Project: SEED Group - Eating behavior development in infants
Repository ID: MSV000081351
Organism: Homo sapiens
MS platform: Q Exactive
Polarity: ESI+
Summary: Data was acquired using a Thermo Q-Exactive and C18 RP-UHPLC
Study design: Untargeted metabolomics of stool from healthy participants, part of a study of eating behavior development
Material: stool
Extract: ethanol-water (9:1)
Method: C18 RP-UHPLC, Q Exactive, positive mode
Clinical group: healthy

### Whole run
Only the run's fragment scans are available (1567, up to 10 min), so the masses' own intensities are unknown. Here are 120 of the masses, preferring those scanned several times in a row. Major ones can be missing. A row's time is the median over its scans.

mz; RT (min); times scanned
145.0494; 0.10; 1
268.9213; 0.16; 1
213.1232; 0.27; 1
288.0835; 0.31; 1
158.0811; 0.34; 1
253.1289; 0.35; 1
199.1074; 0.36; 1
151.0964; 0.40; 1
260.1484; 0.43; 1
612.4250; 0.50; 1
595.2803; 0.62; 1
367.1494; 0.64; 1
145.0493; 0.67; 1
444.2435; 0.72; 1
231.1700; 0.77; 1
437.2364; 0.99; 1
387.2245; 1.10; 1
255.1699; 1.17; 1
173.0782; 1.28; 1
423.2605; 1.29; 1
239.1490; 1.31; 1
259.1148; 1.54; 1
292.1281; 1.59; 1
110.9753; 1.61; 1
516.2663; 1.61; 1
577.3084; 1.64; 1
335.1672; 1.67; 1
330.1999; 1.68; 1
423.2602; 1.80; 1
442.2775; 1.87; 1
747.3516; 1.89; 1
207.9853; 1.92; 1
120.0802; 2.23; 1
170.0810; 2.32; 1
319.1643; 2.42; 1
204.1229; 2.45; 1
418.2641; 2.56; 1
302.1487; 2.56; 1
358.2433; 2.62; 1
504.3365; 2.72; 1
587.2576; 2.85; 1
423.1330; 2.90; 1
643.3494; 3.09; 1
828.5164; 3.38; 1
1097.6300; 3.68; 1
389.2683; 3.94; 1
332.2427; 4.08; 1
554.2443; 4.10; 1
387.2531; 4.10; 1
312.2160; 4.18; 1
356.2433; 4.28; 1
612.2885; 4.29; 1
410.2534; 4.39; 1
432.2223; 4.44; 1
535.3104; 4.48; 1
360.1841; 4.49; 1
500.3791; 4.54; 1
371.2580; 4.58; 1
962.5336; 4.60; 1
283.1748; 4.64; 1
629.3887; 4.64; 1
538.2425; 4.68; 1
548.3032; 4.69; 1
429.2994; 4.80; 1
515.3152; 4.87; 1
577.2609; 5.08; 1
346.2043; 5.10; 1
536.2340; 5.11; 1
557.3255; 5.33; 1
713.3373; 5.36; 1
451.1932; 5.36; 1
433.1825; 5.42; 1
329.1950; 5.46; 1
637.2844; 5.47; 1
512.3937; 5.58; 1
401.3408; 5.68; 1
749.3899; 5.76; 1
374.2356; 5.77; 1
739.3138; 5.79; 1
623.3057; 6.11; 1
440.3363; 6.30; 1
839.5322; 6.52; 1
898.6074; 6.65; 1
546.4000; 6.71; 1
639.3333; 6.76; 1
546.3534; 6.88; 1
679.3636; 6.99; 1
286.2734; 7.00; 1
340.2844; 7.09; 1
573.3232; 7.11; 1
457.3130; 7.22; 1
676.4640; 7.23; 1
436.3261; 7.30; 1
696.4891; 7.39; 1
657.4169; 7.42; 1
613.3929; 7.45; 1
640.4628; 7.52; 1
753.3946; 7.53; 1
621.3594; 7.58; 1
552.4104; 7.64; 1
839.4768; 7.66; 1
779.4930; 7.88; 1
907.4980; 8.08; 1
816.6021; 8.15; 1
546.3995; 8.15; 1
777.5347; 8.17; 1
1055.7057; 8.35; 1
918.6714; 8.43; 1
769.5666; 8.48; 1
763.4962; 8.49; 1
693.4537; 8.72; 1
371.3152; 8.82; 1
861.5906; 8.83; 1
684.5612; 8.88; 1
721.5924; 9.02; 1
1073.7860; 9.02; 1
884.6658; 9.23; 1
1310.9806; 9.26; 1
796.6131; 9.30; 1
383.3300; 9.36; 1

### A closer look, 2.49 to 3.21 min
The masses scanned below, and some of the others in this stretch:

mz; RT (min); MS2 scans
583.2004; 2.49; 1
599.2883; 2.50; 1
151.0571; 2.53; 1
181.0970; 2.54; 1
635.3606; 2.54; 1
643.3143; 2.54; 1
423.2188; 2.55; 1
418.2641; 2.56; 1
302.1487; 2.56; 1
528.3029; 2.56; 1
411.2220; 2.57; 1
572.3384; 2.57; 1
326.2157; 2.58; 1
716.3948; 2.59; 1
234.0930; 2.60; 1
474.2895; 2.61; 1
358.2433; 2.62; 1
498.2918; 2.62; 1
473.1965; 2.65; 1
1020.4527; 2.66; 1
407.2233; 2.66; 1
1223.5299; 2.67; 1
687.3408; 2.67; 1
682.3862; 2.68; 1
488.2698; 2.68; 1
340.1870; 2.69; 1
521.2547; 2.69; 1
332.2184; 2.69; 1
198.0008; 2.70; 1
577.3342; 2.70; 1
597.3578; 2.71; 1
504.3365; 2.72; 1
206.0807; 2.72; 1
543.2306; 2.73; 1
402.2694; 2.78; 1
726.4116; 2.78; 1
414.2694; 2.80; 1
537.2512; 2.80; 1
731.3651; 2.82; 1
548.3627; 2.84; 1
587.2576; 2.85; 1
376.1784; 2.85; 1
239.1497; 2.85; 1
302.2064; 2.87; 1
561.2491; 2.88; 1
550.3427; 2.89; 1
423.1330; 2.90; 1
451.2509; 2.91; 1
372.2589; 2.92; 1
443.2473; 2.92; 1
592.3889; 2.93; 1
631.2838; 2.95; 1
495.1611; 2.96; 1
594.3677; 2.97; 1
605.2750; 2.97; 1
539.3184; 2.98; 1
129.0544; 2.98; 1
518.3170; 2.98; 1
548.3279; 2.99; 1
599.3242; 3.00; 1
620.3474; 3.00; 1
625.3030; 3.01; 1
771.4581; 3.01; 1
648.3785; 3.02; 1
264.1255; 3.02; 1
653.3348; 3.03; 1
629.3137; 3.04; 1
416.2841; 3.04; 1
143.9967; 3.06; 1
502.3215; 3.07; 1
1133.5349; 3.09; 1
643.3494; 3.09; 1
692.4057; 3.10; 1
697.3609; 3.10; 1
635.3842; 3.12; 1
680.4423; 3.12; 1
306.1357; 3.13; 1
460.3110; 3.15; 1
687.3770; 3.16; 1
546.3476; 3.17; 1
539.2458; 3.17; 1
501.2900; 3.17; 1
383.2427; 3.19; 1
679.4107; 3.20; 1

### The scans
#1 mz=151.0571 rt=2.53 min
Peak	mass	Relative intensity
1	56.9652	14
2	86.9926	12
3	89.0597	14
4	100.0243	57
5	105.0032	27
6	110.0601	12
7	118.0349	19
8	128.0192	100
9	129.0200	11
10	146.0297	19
No confident formula. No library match.

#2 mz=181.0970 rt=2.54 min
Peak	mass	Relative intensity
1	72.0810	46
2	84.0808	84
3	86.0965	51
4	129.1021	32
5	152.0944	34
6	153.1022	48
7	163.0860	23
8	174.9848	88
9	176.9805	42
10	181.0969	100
Composition C9H13N2O2+; not identified further.
Peaks: 72.0810: C4H10N+; 84.0808: C5H10N+ (C4H3NO2 lost); 152.0944: C8H12N2O+•; 153.1022: C8H13N2O+ (CO lost); 163.0860: C9H11N2O+ (H2O lost); 181.0969: C9H13N2O2+ (precursor)

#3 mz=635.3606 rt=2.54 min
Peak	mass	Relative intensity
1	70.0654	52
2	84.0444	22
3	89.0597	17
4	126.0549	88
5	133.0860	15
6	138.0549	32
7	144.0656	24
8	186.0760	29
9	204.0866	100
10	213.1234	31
Likely formula C26H51NO15 ([M+NH4]+, ion C26H55N2O15+). Class: Organooxygen compounds.
Chance of each structure for C26H51NO15 [M+NH4]+: CC(=O)NC1C(OCCOCCOCCOCCOCCOCCOCCOCCOCCO)OC(CO)C(O)C1O (in silico) 17%; none of these 83%
Peaks: 70.0654: C4H8N+; 84.0444: C4H6NO+; 89.0597: C4H9O2+; 126.0549: C6H8NO2+; 138.0549: C7H8NO2+; 144.0656: C6H10NO3+; 186.0760: C8H12NO4+; 204.0866: C8H14NO5+; 213.1234: C10H17N2O3+

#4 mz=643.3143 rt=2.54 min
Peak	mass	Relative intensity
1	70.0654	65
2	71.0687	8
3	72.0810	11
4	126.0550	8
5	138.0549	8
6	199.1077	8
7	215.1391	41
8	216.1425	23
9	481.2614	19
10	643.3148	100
Mass differences fit C6H10O5 to 481.2614. Low-mass fragments fit 138.0549 C7H8NO2+, 126.0550 C6H8NO2+, 72.0810 C4H10N+, 70.0654 C4H8N+. Commonly read as 70.0654 (proline immonium), though other structures fit. No confident formula. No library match.

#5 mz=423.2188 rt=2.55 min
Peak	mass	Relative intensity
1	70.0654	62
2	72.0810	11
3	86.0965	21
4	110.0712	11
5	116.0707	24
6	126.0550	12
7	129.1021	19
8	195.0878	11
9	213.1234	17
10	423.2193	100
Low-mass fragments fit 129.1021 C6H13N2O+, 126.0550 C6H8NO2+, 116.0707 C5H10NO2+, 110.0712 C5H8N3+, 86.0965 C5H12N+, 72.0810 C4H10N+, 70.0654 C4H8N+. Commonly read as 110.0712 (histidine immonium), 86.0965 (leucine or isoleucine immonium), 70.0654 (proline immonium), though other structures fit. Ranked ion formulas (unconfirmed): C15H31N6O8+ 0.10. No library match.

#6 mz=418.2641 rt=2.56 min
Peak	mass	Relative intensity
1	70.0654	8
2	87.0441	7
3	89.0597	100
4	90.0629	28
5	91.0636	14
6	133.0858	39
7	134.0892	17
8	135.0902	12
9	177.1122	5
Likely formula C17H36O10 ([M+NH4]+, ion C17H40NO10+).
Chance of each structure for C17H36O10 [M+NH4]+: OCCOCCOCCOCCOCCOCC(O)COCCOCCO (in silico) 5%; OCCOCCOCCOCCOCCOCCOCCOCCOCO (in silico) 4%; COC(O)COCCOCCOCCOCCOCCOCCOCCO 3%; none of these 88%
Peaks: 87.0441: C4H7O2+; 89.0597: C4H9O2+; 177.1122: C8H17O4+

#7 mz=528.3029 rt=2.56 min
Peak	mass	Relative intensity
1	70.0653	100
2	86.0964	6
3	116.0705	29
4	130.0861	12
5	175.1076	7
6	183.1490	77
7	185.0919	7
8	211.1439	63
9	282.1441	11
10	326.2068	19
Likely formula C24H41N5O8 ([M+H]+, ion C24H42N5O8+). Class: Polypeptides.
Peaks: 70.0653: C4H8N+; 86.0964: C5H12N+; 116.0705: C5H10NO2+; 130.0861: C6H12NO2+; 175.1076: C7H15N2O3+; 183.1490: C10H19N2O+; 185.0919: C8H13N2O3+; 211.1439: C11H19N2O2+; 282.1441: C13H20N3O4+; 326.2068: C16H28N3O4+

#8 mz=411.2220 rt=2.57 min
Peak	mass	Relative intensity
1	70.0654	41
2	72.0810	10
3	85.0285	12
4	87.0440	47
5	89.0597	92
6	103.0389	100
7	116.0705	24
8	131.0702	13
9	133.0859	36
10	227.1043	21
Low-mass fragments fit 131.0702 C6H11O3+, 116.0705 C5H10NO2+, 103.0389 C4H7O3+, 89.0597 C4H9O2+, 87.0440 C4H7O2+, 85.0285 C4H5O2+, 72.0810 C4H10N+, 70.0654 C4H8N+. Commonly read as 89.0597 (polyethylene glycol unit), 70.0654 (proline immonium), though other structures fit. No confident formula. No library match.

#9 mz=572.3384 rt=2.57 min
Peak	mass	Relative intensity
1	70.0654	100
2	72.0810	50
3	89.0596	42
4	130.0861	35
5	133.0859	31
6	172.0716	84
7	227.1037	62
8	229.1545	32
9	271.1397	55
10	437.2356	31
Low-mass fragments fit 89.0596 C4H9O2+, 72.0810 C4H10N+, 70.0654 C4H8N+. Commonly read as 89.0596 (polyethylene glycol unit), 70.0654 (proline immonium), though other structures fit. No confident formula. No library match.

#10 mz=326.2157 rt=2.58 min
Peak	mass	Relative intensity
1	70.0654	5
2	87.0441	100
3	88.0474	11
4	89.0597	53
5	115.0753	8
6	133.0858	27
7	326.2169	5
Likely formula C14H28O7 ([M+NH4]+, ion C14H32NO7+).
Chance of each structure for C14H28O7 [M+NH4]+: CCOCCOCCOCCOCCOCCOC(C)=O 13%; CCOC(COCCOCCOCCOC(C)=O)OCC (in silico) 4%; 21-Crown-7, C1COCCOCCOCCOCCOCCOCCO1 3%; none of these 80%
Peaks: 87.0441: C4H7O2+; 89.0597: C4H9O2+; 115.0753: C6H11O2+; 326.2169: C14H32NO7+ (precursor)

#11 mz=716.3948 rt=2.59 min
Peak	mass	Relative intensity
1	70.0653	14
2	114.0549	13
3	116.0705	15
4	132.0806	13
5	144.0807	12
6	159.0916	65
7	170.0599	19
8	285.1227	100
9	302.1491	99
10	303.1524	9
Low-mass fragments fit 159.0916 C10H11N2+, 144.0807 C10H10N+, 132.0806 C9H10N+, 116.0705 C5H10NO2+, 114.0549 C5H8NO2+, 70.0653 C4H8N+. Commonly read as 159.0916 (tryptophan immonium), though other structures fit. No confident formula. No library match.

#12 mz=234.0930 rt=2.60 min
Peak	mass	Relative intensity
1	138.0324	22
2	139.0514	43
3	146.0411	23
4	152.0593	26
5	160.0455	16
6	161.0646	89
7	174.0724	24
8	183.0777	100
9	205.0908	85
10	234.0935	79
Mass differences fit C2H4O2 to 174.0724. No confident formula. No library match.

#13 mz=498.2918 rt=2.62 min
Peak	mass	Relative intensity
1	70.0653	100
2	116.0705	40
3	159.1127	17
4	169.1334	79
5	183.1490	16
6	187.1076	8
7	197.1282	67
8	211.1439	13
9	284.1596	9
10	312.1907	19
Likely formula C23H39N5O7 ([M+H]+, ion C23H40N5O7+).
Chance of each structure for C23H39N5O7 [M+H]+: CC(C)C(NC(=O)C1CCCN1)C(=O)NC(C(=O)NC(CO)C(=O)N1CCCC1C(=O)O)C(C)C (in silico) 11%; CC(C)CC(NC(=O)C1CCCN1)C(=O)NC(C(=O)NC(C)C(=O)N1CCCC1C(=O)O)C(C)O (in silico) 3%; none of these 86%
Peaks: 70.0653: C4H8N+; 116.0705: C5H10NO2+; 159.1127: C7H15N2O2+; 169.1334: C9H17N2O+; 183.1490: C10H19N2O+; 187.1076: C8H15N2O3+; 197.1282: C10H17N2O2+; 211.1439: C11H19N2O2+; 284.1596: C13H22N3O4+; 312.1907: C15H26N3O4+

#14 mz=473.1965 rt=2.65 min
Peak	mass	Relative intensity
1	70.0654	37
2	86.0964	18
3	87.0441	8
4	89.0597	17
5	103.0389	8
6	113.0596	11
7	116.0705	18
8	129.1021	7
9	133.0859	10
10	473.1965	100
Ranked ion formulas (unconfirmed): C17H33N2O13+ 0.61. Assuming C17H33N2O13+: fragments: 129.1021 C6H13N2O+, 116.0705 C5H10NO2+, 113.0596 C6H9O2+, 103.0389 C4H7O3+, 89.0597 C4H9O2+, 87.0441 C4H7O2+, 86.0964 C5H12N+, 70.0654 C4H8N+. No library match.

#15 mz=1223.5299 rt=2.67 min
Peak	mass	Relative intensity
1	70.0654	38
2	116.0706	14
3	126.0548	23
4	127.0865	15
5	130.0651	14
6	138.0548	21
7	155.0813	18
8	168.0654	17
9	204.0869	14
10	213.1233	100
Low-mass fragments fit 168.0654 C8H10NO3+, 138.0548 C7H8NO2+, 130.0651 C9H8N+, 127.0865 C6H11N2O+, 126.0548 C6H8NO2+, 116.0706 C5H10NO2+, 70.0654 C4H8N+. Commonly read as 70.0654 (proline immonium), though other structures fit. No confident formula. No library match.

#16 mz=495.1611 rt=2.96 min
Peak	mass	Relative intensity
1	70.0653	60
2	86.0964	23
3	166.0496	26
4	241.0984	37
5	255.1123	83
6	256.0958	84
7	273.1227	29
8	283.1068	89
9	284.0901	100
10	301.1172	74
Ion formula probably C22H27N2O11+.
Peaks: 70.0653: C4H8N+; 86.0964: C5H12N+; 166.0496: C8H8NO3+; 255.1123: C15H15N2O2+; 256.0958: C15H14NO3+; 273.1227: C15H17N2O3+; 283.1068: C16H15N2O3+; 284.0901: C16H14NO4+; 301.1172: C16H17N2O4+

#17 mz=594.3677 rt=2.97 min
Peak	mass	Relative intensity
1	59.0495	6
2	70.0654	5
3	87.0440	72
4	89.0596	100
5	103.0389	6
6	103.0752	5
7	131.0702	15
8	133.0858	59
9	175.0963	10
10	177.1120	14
Likely formula C25H52O14 ([M+NH4]+, ion C25H56NO14+).
Peaks: 59.0495: C3H7O+; 87.0440: C4H7O2+; 89.0596: C4H9O2+; 103.0389: C4H7O3+; 103.0752: C5H11O2+; 131.0702: C6H11O3+; 175.0963: C8H15O4+; 177.1120: C8H17O4+

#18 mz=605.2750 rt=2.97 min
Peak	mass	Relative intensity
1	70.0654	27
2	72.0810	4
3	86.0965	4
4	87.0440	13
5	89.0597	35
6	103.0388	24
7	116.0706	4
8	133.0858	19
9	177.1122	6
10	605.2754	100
Ranked ion formulas (unconfirmed): C23H45N2O16+ 0.66. Assuming C23H45N2O16+: fragment formulas: 177.1122 C8H17O4+, 116.0706 C5H10NO2+, 103.0388 C4H7O3+, 89.0597 C4H9O2+, 87.0440 C4H7O2+, 86.0965 C5H12N+, 72.0810 C4H10N+, 70.0654 C4H8N+. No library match.

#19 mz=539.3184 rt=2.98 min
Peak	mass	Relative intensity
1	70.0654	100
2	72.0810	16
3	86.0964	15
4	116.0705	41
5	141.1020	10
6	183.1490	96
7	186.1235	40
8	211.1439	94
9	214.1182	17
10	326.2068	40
Likely formula C25H42N6O7 ([M+H]+, ion C25H43N6O7+). Class: Polypeptides.
Chance of each structure for C25H42N6O7 [M+H]+: CCC(C)C(NC(=O)C1CCCN1C(=O)C(NC(=O)C(N)CC(N)=O)C(C)C)C(=O)N1CCCC1C(=O)O (in silico) 8%; CC(C)CC(NC(=O)C1CCCN1C(=O)C(NC(=O)C(N)CC(N)=O)C(C)C)C(=O)N1CCCC1C(=O)O (in silico) 5%; none of these 87%
Peaks: 70.0654: C4H8N+; 72.0810: C4H10N+; 86.0964: C5H12N+; 116.0705: C5H10NO2+; 141.1020: C7H13N2O+; 183.1490: C10H19N2O+; 186.1235: C8H16N3O2+; 211.1439: C11H19N2O2+; 214.1182: C9H16N3O3+; 326.2068: C16H28N3O4+

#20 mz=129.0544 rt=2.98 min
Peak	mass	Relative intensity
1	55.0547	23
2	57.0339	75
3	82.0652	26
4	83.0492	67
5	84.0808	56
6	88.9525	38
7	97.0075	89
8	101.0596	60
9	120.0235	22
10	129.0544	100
Mass differences fit CO to 101.0596, CH2O2 to 83.0492, C2H2O3 to 55.0547. Low-mass fragments fit 101.0596 C5H9O2+, 83.0492 C5H7O+, 57.0339 C3H5O+, 55.0547 C4H7+. No confident formula. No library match.

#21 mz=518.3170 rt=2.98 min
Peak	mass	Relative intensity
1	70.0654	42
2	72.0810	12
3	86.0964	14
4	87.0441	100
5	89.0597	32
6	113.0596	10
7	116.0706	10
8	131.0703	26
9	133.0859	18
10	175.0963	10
Ion formula probably C22H48NO12+.
Peaks: 87.0441: C4H7O2+; 89.0597: C4H9O2+; 113.0596: C6H9O2+; 131.0703: C6H11O3+; 175.0963: C8H15O4+

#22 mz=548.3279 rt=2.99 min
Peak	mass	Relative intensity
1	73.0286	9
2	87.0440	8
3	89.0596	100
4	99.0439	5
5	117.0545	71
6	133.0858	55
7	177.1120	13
[M+NH4]+ of C23H46O13, probably COC(=O)COCCOCCOCCOCCOCCOCCOCCOCCOCCOCCO. Class: Carboxylic acids and derivatives.
Chance of each structure for C23H46O13 [M+NH4]+: COC(=O)COCCOCCOCCOCCOCCOCCOCCOCCOCCOCCO 72%; O=C(O)CCOCCOCCOCCOCCOCCOCCOCCOCCOCCOCCO 4%; none of these 24%
Peaks: 73.0286: C3H5O2+; 87.0440: C4H7O2+; 89.0596: C4H9O2+ from *CCOCCO; 99.0439: C5H7O2+; 117.0545: C5H9O3+; 177.1120: C8H17O4+ from *CCOCCOCCOCCO

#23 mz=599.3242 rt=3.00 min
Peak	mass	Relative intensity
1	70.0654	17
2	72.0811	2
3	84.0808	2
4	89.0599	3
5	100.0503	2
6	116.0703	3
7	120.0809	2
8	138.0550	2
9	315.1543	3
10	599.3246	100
Appears at about the same time as scan 17, and together they fit one molecule, C25H52O14, as [M+NH4]+ there and [M+Na]+ here. From this scan alone: Low-mass fragments fit 138.0550 C7H8NO2+, 120.0809 C8H10N+, 116.0703 C5H10NO2+, 100.0503 C3H6N3O+, 89.0599 C4H9O2+, 84.0808 C5H10N+, 72.0811 C4H10N+, 70.0654 C4H8N+. Commonly read as 89.0599 (polyethylene glycol unit), 70.0654 (proline immonium), though other structures fit. Ranked ion formulas (unconfirmed): C23H47N6O12+ 0.15. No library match.

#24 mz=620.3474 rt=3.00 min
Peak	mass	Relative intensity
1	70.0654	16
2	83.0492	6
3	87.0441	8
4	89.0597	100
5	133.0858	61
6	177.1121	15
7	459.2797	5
Low-mass fragments fit 89.0597 C4H9O2+, 87.0441 C4H7O2+, 83.0492 C5H7O+, 70.0654 C4H8N+. Commonly read as 89.0597 (polyethylene glycol unit), 70.0654 (proline immonium), though other structures fit. No confident formula. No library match.

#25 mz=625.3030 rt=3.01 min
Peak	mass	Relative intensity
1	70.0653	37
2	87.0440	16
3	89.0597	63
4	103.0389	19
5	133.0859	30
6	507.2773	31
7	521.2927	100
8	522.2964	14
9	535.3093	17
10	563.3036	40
Low-mass fragments fit 103.0389 C4H7O3+, 89.0597 C4H9O2+, 87.0440 C4H7O2+, 70.0653 C4H8N+. Commonly read as 89.0597 (polyethylene glycol unit), 70.0653 (proline immonium), though other structures fit. No confident formula. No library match.

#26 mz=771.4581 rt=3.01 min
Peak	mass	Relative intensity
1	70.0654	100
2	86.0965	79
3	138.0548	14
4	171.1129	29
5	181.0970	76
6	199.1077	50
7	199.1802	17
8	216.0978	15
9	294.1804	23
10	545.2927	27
Low-mass fragments fit 171.1129 C8H15N2O2+, 86.0965 C5H12N+, 70.0654 C4H8N+. Commonly read as 86.0965 (leucine or isoleucine immonium), 70.0654 (proline immonium), though other structures fit. No confident formula. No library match.

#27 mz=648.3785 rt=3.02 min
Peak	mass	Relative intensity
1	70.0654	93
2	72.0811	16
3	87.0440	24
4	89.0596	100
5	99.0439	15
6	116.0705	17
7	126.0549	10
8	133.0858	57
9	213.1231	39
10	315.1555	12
Ion formula probably C28H58NO15+.
Peaks: 87.0440: C4H7O2+; 89.0596: C4H9O2+; 99.0439: C5H7O2+

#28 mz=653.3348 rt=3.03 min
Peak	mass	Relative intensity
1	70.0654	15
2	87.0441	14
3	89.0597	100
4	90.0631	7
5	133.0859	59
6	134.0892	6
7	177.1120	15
Low-mass fragments fit 89.0597 C4H9O2+, 87.0441 C4H7O2+, 70.0654 C4H8N+. Commonly read as 89.0597 (polyethylene glycol unit), 70.0654 (proline immonium), though other structures fit. No confident formula. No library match.

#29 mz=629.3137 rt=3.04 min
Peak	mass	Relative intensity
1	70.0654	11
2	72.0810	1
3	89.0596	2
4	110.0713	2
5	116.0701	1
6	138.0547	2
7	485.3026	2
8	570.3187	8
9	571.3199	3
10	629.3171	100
Low-mass fragments fit 116.0701 C5H10NO2+, 89.0596 C4H9O2+, 72.0810 C4H10N+, 70.0654 C4H8N+. Commonly read as 70.0654 (proline immonium), though other structures fit. No confident formula. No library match.

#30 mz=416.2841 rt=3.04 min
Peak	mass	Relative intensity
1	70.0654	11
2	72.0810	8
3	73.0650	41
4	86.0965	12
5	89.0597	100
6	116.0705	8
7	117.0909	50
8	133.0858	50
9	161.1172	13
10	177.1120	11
[M+NH4]+ of C18H38O9, probably 3,6,9,12,15,18,21,24-octaoxahexacosan-1-ol, CCOCCOCCOCCOCCOCCOCCOCCOCCO. Class: Organooxygen compounds.
Chance of each structure for C18H38O9 [M+NH4]+: 3,6,9,12,15,18,21,24-octaoxahexacosan-1-ol, CCOCCOCCOCCOCCOCCOCCOCCOCCO 73%; none of these 27%
Peaks: 73.0650: C4H9O+ from *CCOCC; 89.0597: C4H9O2+; 117.0909: C6H13O2+ from *CCOCCOCC; 161.1172: C8H17O3+ from *CCOCCOCCOCC; 177.1120: C8H17O4+

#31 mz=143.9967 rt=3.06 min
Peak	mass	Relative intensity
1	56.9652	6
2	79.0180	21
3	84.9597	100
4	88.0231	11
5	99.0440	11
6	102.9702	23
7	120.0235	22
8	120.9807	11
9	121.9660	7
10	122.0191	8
Likely inorganic or metal-containing ion.

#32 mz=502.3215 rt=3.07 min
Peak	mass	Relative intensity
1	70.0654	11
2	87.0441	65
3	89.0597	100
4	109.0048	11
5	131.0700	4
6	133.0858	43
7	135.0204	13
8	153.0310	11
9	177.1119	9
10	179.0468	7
Composition C22H48NO11+; not identified further. Class: Organooxygen compounds.
Chance of each structure: NCCOCCOCCOCCOCCOCCOCCOCCOCCOCCOCCO as [M+H]+ 24%; C=COCCOCCOCCOCCOCCOCCOCCOCCOCCOCCO as [M+NH4]+ 16%; CC(C)(C)OC(=O)COCCOCCOCCOCCOCCOCCOCCOCCO as [M+NH4]+ 4%; CCOCCOCCOCCOCCOCCOCCOCCOCCOCCOC(C)=O as [M+NH4]+ 4%; CCOCCOCCOCCOCCOCCOCCOCCOCCOCCC(=O)OC as [M+NH4]+ 3%; none of these 49%
Peaks: 87.0441: C4H7O2+; 89.0597: C4H9O2+; 131.0700: C6H11O3+; 177.1119: C8H17O4+

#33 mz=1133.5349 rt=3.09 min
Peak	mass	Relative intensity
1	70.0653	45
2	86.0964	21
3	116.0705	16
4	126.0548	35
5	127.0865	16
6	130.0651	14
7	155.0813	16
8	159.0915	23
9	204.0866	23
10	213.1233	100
Low-mass fragments fit 159.0915 C10H11N2+, 130.0651 C9H8N+, 127.0865 C6H11N2O+, 116.0705 C5H10NO2+, 86.0964 C5H12N+, 70.0653 C4H8N+. Commonly read as 159.0915 (tryptophan immonium), 86.0964 (leucine or isoleucine immonium), 70.0653 (proline immonium), though other structures fit. No confident formula. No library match.

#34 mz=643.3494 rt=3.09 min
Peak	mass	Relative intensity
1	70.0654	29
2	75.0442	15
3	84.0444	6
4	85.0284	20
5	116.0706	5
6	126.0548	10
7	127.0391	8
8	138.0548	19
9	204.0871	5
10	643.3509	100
Low-mass fragments fit 127.0391 C6H7O3+, 126.0548 C6H8NO2+, 116.0706 C5H10NO2+, 85.0284 C4H5O2+, 84.0444 C4H6NO+, 75.0442 C3H7O2+, 70.0654 C4H8N+. Commonly read as 84.0444 (glutamate or glutamine fragment), 70.0654 (proline immonium), though other structures fit. No confident formula. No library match.

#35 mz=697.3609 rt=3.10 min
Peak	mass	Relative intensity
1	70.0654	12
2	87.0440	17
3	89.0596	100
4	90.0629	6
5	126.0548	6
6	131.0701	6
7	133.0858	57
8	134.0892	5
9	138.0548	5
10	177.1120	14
Low-mass fragments fit 126.0548 C6H8NO2+, 89.0596 C4H9O2+, 87.0440 C4H7O2+, 70.0654 C4H8N+. Commonly read as 89.0596 (polyethylene glycol unit), though other structures fit. No confident formula. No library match.

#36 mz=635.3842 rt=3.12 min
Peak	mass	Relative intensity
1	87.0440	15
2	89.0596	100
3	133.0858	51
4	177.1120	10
[M+H]+ of C28H58O15, probably HO-PEG14-OH, OCCOCCOCCOCCOCCOCCOCCOCCOCCOCCOCCOCCOCCOCCO. Class: Organooxygen compounds.
Chance of each structure for C28H58O15 [M+H]+: HO-PEG14-OH, OCCOCCOCCOCCOCCOCCOCCOCCOCCOCCOCCOCCOCCOCCO 83%; none of these 17%
Peaks: 87.0440: C4H7O2+; 89.0596: C4H9O2+ from *CCOCCO; 177.1120: C8H17O4+ from *CCOCCOCCOCCO

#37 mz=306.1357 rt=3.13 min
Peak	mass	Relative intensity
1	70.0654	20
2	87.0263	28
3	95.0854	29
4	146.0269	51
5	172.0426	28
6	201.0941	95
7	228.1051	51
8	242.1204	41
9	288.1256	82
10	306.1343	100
Mass differences fit H2O to 288.1256, CH2O2 + H2O to 242.1204. Ranked ion formulas (unconfirmed): C13H24NO5S+ 0.86. Top candidate: [M+H]+ of C13H23NO5S. Assuming C13H24NO5S+: peaks explained: 288.1256 C13H22NO4S+, 242.1204 C12H20NO2S+, 228.1051 C11H18NO2S+, 201.0941 C10H17O2S+, 172.0426 C7H10NO2S+, 146.0269 C5H8NO2S+, 95.0854 C7H11+, 87.0263 C4H7S+, 70.0654 C4H8N+. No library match.

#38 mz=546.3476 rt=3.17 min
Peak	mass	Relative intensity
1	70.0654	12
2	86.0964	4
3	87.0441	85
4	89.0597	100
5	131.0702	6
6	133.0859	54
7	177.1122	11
Likely formula C24H48O12 ([M+NH4]+, ion C24H52NO12+).
Chance of each structure: C=COCCOCCOCCOCCOCCOCCOCCOCCOCCOCCOCCO as [M+NH4]+ 28%; NCCOCCOCCOCCOCCOCCOCCOCCOCCOCCOCCOCCO as [M+H]+ 19%; CCOCCOCCOCCOCCOCCOCCOCCOCCOCCOCCOC(C)=O as [M+NH4]+ 8%; OCCOCCOCCOCCOCCOCCNCCOCCOCCOCCOCCOCCO as [M+H]+ 4%; none of these 41%
Peaks: 87.0441: C4H7O2+; 89.0597: C4H9O2+; 131.0702: C6H11O3+; 177.1122: C8H17O4+

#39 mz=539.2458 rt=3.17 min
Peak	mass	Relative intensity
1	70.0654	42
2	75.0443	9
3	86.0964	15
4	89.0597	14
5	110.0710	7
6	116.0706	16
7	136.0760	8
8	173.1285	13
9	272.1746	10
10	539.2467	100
Low-mass fragments fit 173.1285 C8H17N2O2+, 136.0760 C8H10NO+, 116.0706 C5H10NO2+, 110.0710 C5H8N3+, 89.0597 C4H9O2+, 86.0964 C5H12N+, 75.0443 C3H7O2+, 70.0654 C4H8N+. Commonly read as 136.0760 (tyrosine immonium), 110.0710 (histidine immonium), 89.0597 (polyethylene glycol unit), though other structures fit. No confident formula. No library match.

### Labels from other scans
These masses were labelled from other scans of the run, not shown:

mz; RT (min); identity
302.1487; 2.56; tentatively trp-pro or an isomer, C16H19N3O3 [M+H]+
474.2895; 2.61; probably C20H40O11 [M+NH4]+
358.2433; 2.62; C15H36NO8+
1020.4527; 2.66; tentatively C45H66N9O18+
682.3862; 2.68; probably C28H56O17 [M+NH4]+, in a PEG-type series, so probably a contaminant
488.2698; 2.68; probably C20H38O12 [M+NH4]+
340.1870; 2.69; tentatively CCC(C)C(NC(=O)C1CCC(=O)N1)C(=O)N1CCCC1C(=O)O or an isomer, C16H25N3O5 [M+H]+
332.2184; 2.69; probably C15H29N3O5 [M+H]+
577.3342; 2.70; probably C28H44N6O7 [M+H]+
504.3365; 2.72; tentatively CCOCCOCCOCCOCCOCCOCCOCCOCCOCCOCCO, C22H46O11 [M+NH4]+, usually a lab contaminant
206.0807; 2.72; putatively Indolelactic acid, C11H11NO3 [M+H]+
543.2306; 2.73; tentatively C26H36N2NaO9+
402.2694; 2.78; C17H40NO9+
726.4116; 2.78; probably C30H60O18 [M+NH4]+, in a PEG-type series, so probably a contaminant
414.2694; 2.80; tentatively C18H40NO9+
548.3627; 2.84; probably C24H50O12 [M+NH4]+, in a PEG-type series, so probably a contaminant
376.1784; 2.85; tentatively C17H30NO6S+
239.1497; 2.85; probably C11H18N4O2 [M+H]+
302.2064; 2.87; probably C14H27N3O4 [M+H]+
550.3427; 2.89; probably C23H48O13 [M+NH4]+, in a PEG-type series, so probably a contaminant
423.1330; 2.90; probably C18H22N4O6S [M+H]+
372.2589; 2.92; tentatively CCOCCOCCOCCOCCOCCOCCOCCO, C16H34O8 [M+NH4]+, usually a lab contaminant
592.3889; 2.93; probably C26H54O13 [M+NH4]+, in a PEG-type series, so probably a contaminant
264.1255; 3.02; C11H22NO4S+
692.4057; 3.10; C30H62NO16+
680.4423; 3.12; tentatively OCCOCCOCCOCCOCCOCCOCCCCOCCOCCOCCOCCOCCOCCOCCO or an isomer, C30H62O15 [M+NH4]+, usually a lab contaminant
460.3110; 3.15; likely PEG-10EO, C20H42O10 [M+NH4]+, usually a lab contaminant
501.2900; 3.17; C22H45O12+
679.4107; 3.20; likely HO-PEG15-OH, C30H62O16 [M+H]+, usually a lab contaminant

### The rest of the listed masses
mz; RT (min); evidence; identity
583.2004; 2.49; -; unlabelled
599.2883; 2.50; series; likely a PEG-type polymer or detergent, in a series 44.026 Da apart in neutral mass
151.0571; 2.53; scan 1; unlabelled
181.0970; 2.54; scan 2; C9H13N2O2+
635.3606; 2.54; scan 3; probably C26H51NO15 [M+NH4]+
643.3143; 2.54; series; likely a PEG-type polymer or detergent, in a series 44.026 Da apart in neutral mass
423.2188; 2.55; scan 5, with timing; probably [M+Na]+ of the molecule that gives 418.2641 (C17H36O10), in a PEG-type series, so probably a contaminant
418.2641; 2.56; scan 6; probably C17H36O10 [M+NH4]+, in a PEG-type series, so probably a contaminant
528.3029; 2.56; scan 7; probably C24H41N5O8 [M+H]+
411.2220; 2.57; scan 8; unlabelled
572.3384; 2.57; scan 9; unlabelled
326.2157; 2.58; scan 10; probably C14H28O7 [M+NH4]+
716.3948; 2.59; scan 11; unlabelled
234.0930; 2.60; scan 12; unlabelled
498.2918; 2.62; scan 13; probably C23H39N5O7 [M+H]+
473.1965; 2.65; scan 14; unlabelled
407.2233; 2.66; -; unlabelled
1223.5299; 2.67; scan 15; unlabelled
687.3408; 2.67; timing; probably [M+Na]+ of the molecule that gives 682.3862 (C28H56O17), in a PEG-type series, so probably a contaminant
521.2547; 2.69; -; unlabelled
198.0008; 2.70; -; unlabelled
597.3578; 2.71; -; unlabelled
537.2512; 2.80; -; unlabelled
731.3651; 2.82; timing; probably [M+Na]+ of the molecule that gives 726.4116 (C30H60O18), in a PEG-type series, so probably a contaminant
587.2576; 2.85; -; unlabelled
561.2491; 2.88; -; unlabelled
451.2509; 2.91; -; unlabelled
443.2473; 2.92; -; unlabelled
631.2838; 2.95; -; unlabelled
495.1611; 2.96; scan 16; tentatively C22H27N2O11+
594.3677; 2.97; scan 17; probably C25H52O14 [M+NH4]+, in a PEG-type series, so probably a contaminant
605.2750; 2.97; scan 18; unlabelled
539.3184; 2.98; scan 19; probably C25H42N6O7 [M+H]+
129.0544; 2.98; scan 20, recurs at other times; unlabelled (perhaps background, or a peak's tail)
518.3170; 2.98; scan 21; tentatively C22H48NO12+
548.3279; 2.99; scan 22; likely COC(=O)COCCOCCOCCOCCOCCOCCOCCOCCOCCOCCO, C23H46O13 [M+NH4]+, usually a lab contaminant
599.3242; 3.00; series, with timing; probably [M+Na]+ of the molecule that gives 594.3677 (C25H52O14), in a PEG-type series, so probably a contaminant
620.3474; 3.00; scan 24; unlabelled
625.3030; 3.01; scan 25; unlabelled
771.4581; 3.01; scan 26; unlabelled
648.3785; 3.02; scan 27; tentatively C28H58NO15+
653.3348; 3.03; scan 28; unlabelled
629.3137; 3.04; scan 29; unlabelled
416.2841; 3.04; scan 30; likely 3,6,9,12,15,18,21,24-octaoxahexacosan-1-ol, C18H38O9 [M+NH4]+, usually a lab contaminant
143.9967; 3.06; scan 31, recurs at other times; probably an inorganic or metal-containing ion (perhaps background, or a peak's tail)
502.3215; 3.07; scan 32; C22H48NO11+
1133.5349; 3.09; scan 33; unlabelled
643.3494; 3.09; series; likely a PEG-type polymer or detergent, in a series 44.026 Da apart in neutral mass
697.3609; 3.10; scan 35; unlabelled
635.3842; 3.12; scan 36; likely HO-PEG14-OH, C28H58O15 [M+H]+, usually a lab contaminant
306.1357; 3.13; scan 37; unlabelled
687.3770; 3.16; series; likely a PEG-type polymer or detergent, in a series 44.026 Da apart in neutral mass
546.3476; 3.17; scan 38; probably C24H48O12 [M+NH4]+
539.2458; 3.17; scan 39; unlabelled
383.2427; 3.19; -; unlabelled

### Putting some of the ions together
- At 2.56 min, 2 masses probably come from one molecule, C17H36O10, in a PEG-type series, so probably a contaminant: 418.2641 [M+NH4]+ and 423.2188 [M+Na]+.
- At 2.68 min, 2 masses probably come from one molecule, C28H56O17, in a PEG-type series, so probably a contaminant: 682.3862 [M+NH4]+ and 687.3408 [M+Na]+.
- At 2.78 min, 2 masses probably come from one molecule, C30H60O18, in a PEG-type series, so probably a contaminant: 726.4116 [M+NH4]+ and 731.3651 [M+Na]+.
- At 2.97 min, 2 masses probably come from one molecule, C25H52O14, in a PEG-type series, so probably a contaminant: 594.3677 [M+NH4]+ and 599.3242 [M+Na]+.